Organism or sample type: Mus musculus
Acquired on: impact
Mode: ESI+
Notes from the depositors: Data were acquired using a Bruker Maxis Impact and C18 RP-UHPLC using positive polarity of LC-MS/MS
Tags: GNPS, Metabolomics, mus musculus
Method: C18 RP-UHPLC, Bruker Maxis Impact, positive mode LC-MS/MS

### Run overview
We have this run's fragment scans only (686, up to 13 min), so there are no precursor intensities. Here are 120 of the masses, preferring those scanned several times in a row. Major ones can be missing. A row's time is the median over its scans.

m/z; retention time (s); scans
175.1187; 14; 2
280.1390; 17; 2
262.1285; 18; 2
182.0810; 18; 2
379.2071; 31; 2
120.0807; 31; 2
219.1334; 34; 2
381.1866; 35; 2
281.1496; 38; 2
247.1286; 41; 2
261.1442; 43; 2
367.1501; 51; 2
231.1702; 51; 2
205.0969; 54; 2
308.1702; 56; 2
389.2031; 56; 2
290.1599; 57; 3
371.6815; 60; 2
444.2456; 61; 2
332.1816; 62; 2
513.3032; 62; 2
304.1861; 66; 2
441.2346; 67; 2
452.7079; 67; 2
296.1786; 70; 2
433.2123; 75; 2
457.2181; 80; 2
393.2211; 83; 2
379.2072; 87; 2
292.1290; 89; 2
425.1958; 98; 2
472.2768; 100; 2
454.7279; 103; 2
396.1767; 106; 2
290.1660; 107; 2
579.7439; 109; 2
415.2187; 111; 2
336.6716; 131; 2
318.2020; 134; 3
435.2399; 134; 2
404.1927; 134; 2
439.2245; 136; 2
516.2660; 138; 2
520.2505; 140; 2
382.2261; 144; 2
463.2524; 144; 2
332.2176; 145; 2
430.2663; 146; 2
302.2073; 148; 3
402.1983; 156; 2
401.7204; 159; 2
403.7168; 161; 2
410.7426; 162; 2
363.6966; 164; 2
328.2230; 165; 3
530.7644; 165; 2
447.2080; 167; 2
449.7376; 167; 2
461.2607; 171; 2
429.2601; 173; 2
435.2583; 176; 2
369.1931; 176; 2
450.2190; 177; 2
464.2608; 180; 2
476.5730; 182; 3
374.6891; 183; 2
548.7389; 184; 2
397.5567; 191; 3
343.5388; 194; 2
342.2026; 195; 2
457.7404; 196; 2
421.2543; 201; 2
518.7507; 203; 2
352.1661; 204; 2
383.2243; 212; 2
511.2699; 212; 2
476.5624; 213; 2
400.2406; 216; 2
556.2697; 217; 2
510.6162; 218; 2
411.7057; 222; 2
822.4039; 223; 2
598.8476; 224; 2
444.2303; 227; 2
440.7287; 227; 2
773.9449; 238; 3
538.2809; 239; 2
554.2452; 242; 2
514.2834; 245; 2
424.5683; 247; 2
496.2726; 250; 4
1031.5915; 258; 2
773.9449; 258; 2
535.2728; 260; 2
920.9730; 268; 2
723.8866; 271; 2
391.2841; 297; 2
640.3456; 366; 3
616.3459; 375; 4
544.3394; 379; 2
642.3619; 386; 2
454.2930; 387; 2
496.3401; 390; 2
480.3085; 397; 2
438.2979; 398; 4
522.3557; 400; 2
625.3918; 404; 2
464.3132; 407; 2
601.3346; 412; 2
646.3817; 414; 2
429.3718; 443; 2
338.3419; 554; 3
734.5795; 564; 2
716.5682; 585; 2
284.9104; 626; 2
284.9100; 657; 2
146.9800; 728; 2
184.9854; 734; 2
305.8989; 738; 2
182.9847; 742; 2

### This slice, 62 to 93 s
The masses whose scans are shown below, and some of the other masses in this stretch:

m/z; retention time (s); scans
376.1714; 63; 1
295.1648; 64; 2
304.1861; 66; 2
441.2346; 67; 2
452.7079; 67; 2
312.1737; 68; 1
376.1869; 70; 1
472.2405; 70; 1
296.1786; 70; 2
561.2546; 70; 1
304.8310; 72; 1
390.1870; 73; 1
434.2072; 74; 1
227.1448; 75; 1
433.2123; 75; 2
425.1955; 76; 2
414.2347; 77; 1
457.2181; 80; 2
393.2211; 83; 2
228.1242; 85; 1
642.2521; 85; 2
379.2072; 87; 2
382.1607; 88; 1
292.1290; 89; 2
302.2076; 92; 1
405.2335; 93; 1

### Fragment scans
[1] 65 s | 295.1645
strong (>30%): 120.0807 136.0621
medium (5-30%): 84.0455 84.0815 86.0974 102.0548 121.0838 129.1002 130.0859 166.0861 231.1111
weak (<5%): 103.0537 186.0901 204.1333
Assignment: Likely H-Leu-Tyr-OH, CC(C)CC(N)C(=O)NC(Cc1ccc(O)cc1)C(=O)O or a close isomer (C15H22N2O4, [M+H]+). Estimated probability 0.78. Likely class: Carboxylic acids and derivatives. A better scan would help confirm this.
Possible structures for C15H22N2O4 [M+H]+ (probability): H-Leu-Tyr-OH, CC(C)CC(N)C(=O)NC(Cc1ccc(O)cc1)C(=O)O: 0.46 | Ile-Tyr, CCC(C)C(N)C(=O)NC(Cc1ccc(O)cc1)C(=O)O: 0.07 | something else: 0.47
Peak formulas, by exact mass: m/z 84.0815 C5H10N+ | m/z 102.0548 C4H8NO2+ | m/z 103.0537 C8H7+ | m/z 130.0859 C6H12NO2+ | m/z 136.0621 C7H8N2O+• | m/z 166.0861 C9H12NO2+

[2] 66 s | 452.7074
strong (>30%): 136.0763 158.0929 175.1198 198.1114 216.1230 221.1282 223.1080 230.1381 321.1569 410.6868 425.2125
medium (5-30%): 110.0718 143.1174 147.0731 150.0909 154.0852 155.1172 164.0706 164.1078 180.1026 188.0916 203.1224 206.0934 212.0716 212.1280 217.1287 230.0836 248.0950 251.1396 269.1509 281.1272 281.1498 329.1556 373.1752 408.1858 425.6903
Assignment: No confident formula. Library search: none.

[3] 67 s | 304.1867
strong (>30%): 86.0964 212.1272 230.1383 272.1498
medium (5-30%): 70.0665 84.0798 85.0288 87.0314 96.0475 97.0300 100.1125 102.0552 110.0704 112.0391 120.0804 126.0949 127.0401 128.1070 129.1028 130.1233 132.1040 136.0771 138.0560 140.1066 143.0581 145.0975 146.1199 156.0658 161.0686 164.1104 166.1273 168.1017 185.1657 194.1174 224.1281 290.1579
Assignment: Ion C13H26N3O5+, likely [M+H]+ of C13H25N3O5; structure open. A better scan would help confirm this. Estimated probability 0.92.
Possible structures for C13H25N3O5 [M+H]+ (probability): Ala-Thr-Leu, CC(C)CC(NC(=O)C(NC(=O)C(C)N)C(C)O)C(=O)O: 0.15 | Ala-Thr-Ile, CCC(C)C(NC(=O)C(NC(=O)C(C)N)C(C)O)C(=O)O: 0.06 | something else: 0.79
Peak formulas, by exact mass: m/z 84.0798 C5H10N+ | m/z 85.0288 C4H5O2+ | m/z 86.0964 C5H12N+ | m/z 100.1125 C6H14N+ | m/z 102.0552 C4H8NO2+ | m/z 110.0704 C5H8N3+ | m/z 112.0391 C5H6NO2+ | m/z 128.1070 C7H14NO+ | m/z 130.1233 C7H16NO+ | m/z 140.1066 C8H14NO+ | m/z 145.0975 C6H13N2O2+ | m/z 156.0658 C7H10NO3+ | m/z 168.1017 C9H14NO2+ | m/z 194.1174 C11H16NO2+ | m/z 212.1272 C11H18NO3+ (loss of C2H8N2O2) | m/z 224.1281 C12H18NO3+ | m/z 230.1383 C11H20NO4+ (loss of C2H6N2O)

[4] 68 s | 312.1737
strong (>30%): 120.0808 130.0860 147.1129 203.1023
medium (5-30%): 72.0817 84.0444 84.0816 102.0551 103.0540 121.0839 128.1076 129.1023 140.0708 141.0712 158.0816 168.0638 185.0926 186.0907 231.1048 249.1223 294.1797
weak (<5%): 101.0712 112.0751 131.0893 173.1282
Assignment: Small ions: 147.1129 C6H15N2O2+, 140.0708 C7H10NO2+, 130.0860 C6H12NO2+, 128.1076 C7H14NO+, 103.0540 C8H7+, 102.0551 C4H8NO2+, 84.0444 C4H6NO+. No confident formula. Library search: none.

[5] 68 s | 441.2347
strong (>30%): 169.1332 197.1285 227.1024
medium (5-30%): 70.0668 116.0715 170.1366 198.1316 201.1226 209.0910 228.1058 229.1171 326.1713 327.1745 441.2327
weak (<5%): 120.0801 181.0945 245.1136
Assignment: Ion C20H33N4O7+, likely [M+H]+ of C20H32N4O7; structure open. Estimated probability 0.97. Likely class: Polypeptides.
Possible structures for C20H32N4O7 [M+H]+ (probability): CC(C)C(NC(=O)C1CCCN1)C(=O)NC(CCC(=O)O)C(=O)N1CCCC1C(=O)O (in silico): 0.22 | something else: 0.78
Peak formulas, by exact mass: m/z 116.0715 C5H10NO2+ | m/z 169.1332 C9H17N2O+ | m/z 197.1285 C10H17N2O2+ | m/z 201.1226 C9H17N2O3+ | m/z 209.0910 C10H13N2O3+ | m/z 227.1024 C10H15N2O4+ | m/z 245.1136 C10H17N2O5+ | m/z 326.1713 C15H24N3O5+ | m/z 441.2327 precursor

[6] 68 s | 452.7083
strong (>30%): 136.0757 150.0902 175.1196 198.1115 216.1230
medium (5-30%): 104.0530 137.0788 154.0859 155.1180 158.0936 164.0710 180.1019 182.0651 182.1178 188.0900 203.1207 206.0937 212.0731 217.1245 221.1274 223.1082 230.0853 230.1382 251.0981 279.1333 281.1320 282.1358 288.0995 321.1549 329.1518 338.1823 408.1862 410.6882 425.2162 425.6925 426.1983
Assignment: Small ions: 155.1180 C8H15N2O+, 154.0859 C8H12NO2+, 136.0757 C8H10NO+. Often a marker: 136.0757 (tyrosine immonium); isomers are possible. No confident formula. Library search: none.

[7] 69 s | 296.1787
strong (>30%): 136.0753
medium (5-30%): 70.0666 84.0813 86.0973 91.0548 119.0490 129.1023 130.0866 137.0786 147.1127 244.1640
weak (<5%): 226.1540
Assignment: Small ions: 91.0548 C7H7+, 84.0813 C5H10N+. Often a marker: 91.0548 (benzyl or tropylium); isomers are possible. Ranked ion formulas (unconfirmed): C15H26N3OS+, score 0.09. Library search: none.

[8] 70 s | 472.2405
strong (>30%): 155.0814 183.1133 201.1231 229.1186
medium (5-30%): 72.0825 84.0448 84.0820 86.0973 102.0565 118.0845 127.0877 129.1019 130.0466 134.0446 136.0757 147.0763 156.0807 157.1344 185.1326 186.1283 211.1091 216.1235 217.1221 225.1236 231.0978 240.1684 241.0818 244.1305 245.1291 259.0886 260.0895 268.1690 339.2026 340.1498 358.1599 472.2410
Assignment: Best ion formula, uncertain: C20H34N5O8+. Estimated probability 0.54.
Peak formulas, by exact mass: m/z 84.0448 C4H6NO+ | m/z 86.0973 C5H12N+ | m/z 134.0446 C4H8NO4+ | m/z 136.0757 C8H10NO+ | m/z 147.0763 C5H11N2O3+ | m/z 155.0814 C7H11N2O2+ | m/z 156.0807 C11H10N+ | m/z 157.1344 C8H17N2O+ | m/z 183.1133 C9H15N2O2+ | m/z 185.1326 C14H17+ | m/z 186.1283 C13H16N+ | m/z 201.1231 C9H17N2O3+ | m/z 217.1221 C14H17O2+ | m/z 225.1236 C11H17N2O3+ | m/z 229.1186 C10H17N2O4+ | m/z 231.0978 C9H15N2O5+ | m/z 241.0818 C10H13N2O5+ | m/z 245.1291 C14H17N2O2+ | m/z 259.0886 C5H15N4O8+ | m/z 260.0895 C11H16O7+• | m/z 268.1690 C18H22NO+ | m/z 339.2026 C16H27N4O4+ | m/z 340.1498 C15H22N3O6+ | m/z 358.1599 C15H24N3O7+ | m/z 472.2410 precursor

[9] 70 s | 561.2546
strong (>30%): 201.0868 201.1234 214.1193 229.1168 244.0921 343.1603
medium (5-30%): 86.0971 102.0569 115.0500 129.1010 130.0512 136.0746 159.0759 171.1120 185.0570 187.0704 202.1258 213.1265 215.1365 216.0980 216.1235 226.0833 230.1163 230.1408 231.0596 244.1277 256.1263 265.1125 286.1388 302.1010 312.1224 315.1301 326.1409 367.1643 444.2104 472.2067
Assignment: Small ions: 159.0759 C6H11N2O3+, 115.0500 C4H7N2O2+. No confident formula. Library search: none.

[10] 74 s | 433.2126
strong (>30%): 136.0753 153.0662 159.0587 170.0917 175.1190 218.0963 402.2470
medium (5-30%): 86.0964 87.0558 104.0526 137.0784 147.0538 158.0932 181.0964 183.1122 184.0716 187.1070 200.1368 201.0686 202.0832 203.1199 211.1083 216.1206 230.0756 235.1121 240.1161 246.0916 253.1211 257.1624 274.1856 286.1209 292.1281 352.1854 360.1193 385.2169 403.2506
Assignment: Small ions: 170.0917 C7H12N3O2+, 153.0662 C7H9N2O2+, 87.0558 C3H7N2O+, 86.0964 C5H12N+. No confident formula. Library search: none.

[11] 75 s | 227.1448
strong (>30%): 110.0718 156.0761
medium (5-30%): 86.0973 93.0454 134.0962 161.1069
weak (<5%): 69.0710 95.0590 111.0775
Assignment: No confident formula. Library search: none.

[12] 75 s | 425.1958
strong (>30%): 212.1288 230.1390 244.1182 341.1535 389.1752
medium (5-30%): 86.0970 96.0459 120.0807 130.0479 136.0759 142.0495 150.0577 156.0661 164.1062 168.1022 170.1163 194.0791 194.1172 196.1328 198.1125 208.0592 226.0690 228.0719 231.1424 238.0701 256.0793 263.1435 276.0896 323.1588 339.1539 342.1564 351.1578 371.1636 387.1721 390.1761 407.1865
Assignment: Ion C17H33N2O8S+, likely [M+H]+ of C17H32N2O8S; structure open. Estimated probability 0.91. Likely class: Carboxylic acids and derivatives.
Possible structures for C17H32N2O8S [M+H]+ (probability): CSCCC(NC(=O)C(CC(C)C)NCC(=O)C(O)C(O)C(O)CO)C(=O)O (in silico): 0.09 | CCC(C)C(NCC(=O)C(O)C(O)C(O)CO)C(=O)NC(CCSC)C(=O)O (in silico): 0.03 | something else: 0.88
Peak formulas, by exact mass: m/z 86.0970 C5H12N+ | m/z 136.0759 C8H10NO+ | m/z 142.0495 C6H8NO3+ | m/z 150.0577 C5H12NO2S+ | m/z 156.0661 C7H10NO3+ | m/z 164.1062 C10H14NO+ | m/z 168.1022 C9H14NO2+ | m/z 194.1172 C11H16NO2+ | m/z 196.1328 C11H18NO2+ | m/z 198.1125 C10H16NO3+ | m/z 212.1288 C11H18NO3+ | m/z 226.0690 C14H12NS+ | m/z 228.0719 C6H14NO8+ | m/z 230.1390 C11H20NO4+ | m/z 244.1182 C11H18NO5+ | m/z 276.0896 C11H18NO5S+ | m/z 323.1588 C16H23N2O5+ | m/z 339.1539 C16H23N2O6+ | m/z 341.1535 C16H25N2O4S+ | m/z 351.1578 C14H27N2O6S+ (loss of C3H6O2) | m/z 371.1636 C17H27N2O5S+ (loss of 3 H2O) | m/z 389.1752 C17H29N2O6S+ (loss of 2 H2O)

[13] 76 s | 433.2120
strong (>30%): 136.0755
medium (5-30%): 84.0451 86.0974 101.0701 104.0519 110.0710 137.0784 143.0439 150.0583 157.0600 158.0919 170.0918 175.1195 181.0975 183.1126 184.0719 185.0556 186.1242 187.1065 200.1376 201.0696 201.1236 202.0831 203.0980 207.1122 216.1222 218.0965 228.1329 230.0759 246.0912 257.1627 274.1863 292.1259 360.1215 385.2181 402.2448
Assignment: Small ions: 170.0918 C7H12N3O2+, 158.0919 C6H12N3O2+, 157.0600 C6H9N2O3+, 136.0755 C8H10NO+, 110.0710 C5H8N3+. Often a marker: 136.0755 (tyrosine immonium); isomers are possible. No confident formula. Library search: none.

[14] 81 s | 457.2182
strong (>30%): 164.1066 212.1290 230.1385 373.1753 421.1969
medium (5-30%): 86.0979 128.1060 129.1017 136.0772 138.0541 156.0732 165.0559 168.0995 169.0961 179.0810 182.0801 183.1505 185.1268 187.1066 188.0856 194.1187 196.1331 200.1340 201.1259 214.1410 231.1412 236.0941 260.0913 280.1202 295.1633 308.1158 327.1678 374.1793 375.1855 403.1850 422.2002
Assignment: Ion C21H33N2O9+, likely [M+H]+ of C21H32N2O9; structure open. Estimated probability 0.95. Likely class: Carboxylic acids and derivatives.
Peak formulas, by exact mass: m/z 128.1060 C7H14NO+ | m/z 138.0541 C7H8NO2+ | m/z 164.1066 C10H14NO+ | m/z 169.0961 C8H13N2O2+ | m/z 179.0810 C9H11N2O2+ | m/z 182.0801 C9H12NO3+ | m/z 196.1331 C11H18NO2+ | m/z 230.1385 C11H20NO4+ | m/z 308.1158 C18H16N2O3+• | m/z 327.1678 C16H25NO6+• | m/z 373.1753 C20H25N2O5+ | m/z 403.1850 C21H27N2O6+ (loss of 3 H2O) | m/z 421.1969 C21H29N2O7+ (loss of 2 H2O)

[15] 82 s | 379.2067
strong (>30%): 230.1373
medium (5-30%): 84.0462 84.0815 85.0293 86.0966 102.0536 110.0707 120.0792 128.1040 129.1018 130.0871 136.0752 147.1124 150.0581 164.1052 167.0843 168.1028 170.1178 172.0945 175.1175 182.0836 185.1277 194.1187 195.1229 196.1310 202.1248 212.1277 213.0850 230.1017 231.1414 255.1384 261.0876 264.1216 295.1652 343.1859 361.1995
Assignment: Mass differences fit 2 H2O to 343.1859. Small ions: 170.1178 C9H16NO2+, 147.1124 C6H15N2O2+, 110.0707 C5H8N3+, 86.0966 C5H12N+. Often a marker: 86.0966 (leucine or isoleucine immonium); isomers are possible. No confident formula. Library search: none.

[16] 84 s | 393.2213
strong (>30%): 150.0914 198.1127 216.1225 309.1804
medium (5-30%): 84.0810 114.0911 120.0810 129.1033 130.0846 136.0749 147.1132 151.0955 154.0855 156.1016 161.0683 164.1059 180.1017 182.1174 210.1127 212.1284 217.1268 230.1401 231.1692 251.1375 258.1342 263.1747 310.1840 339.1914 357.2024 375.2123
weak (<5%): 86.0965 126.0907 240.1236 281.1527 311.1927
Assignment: Ion C17H33N2O8+, likely [M+H]+ of C17H32N2O8; structure open. Estimated probability 0.95. Likely class: Carboxylic acids and derivatives.
Peak formulas, by exact mass: m/z 84.0810 C5H10N+ | m/z 86.0965 C5H12N+ | m/z 114.0911 C6H12NO+ | m/z 126.0907 C7H12NO+ | m/z 136.0749 C8H10NO+ | m/z 147.1132 C6H15N2O2+ | m/z 150.0914 C9H12NO+ | m/z 154.0855 C8H12NO2+ | m/z 156.1016 C8H14NO2+ | m/z 180.1017 C10H14NO2+ | m/z 182.1174 C10H16NO2+ | m/z 198.1127 C10H16NO3+ | m/z 210.1127 C11H16NO3+ | m/z 212.1284 C11H18NO3+ | m/z 216.1225 C10H18NO4+ | m/z 231.1692 C11H23N2O3+ | m/z 258.1342 C12H20NO5+ | m/z 263.1747 C15H23N2O2+ | m/z 309.1804 C16H25N2O4+ | m/z 339.1914 C17H27N2O5+ (loss of 3 H2O) | m/z 357.2024 C17H29N2O6+ (loss of 2 H2O) | m/z 375.2123 C17H31N2O7+ (loss of H2O)

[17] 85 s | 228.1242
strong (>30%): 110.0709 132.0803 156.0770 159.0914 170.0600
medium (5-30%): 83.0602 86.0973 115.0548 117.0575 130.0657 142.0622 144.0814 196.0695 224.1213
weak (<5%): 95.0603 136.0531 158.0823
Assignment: Small ions: 159.0914 C10H11N2+, 110.0709 C5H8N3+, 83.0602 C4H7N2+. Often a marker: 159.0914 (tryptophan immonium), 110.0709 (histidine immonium); isomers are possible. No confident formula. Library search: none.

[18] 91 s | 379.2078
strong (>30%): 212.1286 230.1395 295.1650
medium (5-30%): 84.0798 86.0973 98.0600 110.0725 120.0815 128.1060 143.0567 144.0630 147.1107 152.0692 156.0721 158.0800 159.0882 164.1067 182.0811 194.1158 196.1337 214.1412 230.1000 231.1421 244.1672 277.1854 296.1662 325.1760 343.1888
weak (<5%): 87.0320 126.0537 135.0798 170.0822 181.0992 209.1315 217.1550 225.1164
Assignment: Small ions: 164.1067 C10H14NO+, 98.0600 C5H8NO+. No confident formula. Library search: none.

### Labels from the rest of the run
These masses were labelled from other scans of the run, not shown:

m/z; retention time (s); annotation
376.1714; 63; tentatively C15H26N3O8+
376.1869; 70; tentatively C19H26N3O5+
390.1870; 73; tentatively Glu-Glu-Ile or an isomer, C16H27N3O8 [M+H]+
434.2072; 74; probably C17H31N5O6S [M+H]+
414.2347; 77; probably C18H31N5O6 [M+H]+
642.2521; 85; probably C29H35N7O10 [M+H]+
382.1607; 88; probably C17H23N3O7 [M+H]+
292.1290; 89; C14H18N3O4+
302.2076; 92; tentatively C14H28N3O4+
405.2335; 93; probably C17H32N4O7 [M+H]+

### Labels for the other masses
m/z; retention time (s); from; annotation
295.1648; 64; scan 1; likely H-Leu-Tyr-OH or an isomer, C15H22N2O4 [M+H]+
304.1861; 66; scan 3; probably C13H25N3O5 [M+H]+
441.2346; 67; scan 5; probably C20H32N4O7 [M+H]+
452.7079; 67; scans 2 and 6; not assigned
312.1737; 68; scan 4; not assigned
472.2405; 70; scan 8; tentatively C20H34N5O8+
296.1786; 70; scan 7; not assigned
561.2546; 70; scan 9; not assigned
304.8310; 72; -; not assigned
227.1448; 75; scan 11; not assigned
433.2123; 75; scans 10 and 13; not assigned
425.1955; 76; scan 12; probably C17H32N2O8S [M+H]+
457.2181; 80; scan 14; probably C21H32N2O9 [M+H]+
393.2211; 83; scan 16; probably C17H32N2O8 [M+H]+
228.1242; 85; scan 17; not assigned
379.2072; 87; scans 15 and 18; not assigned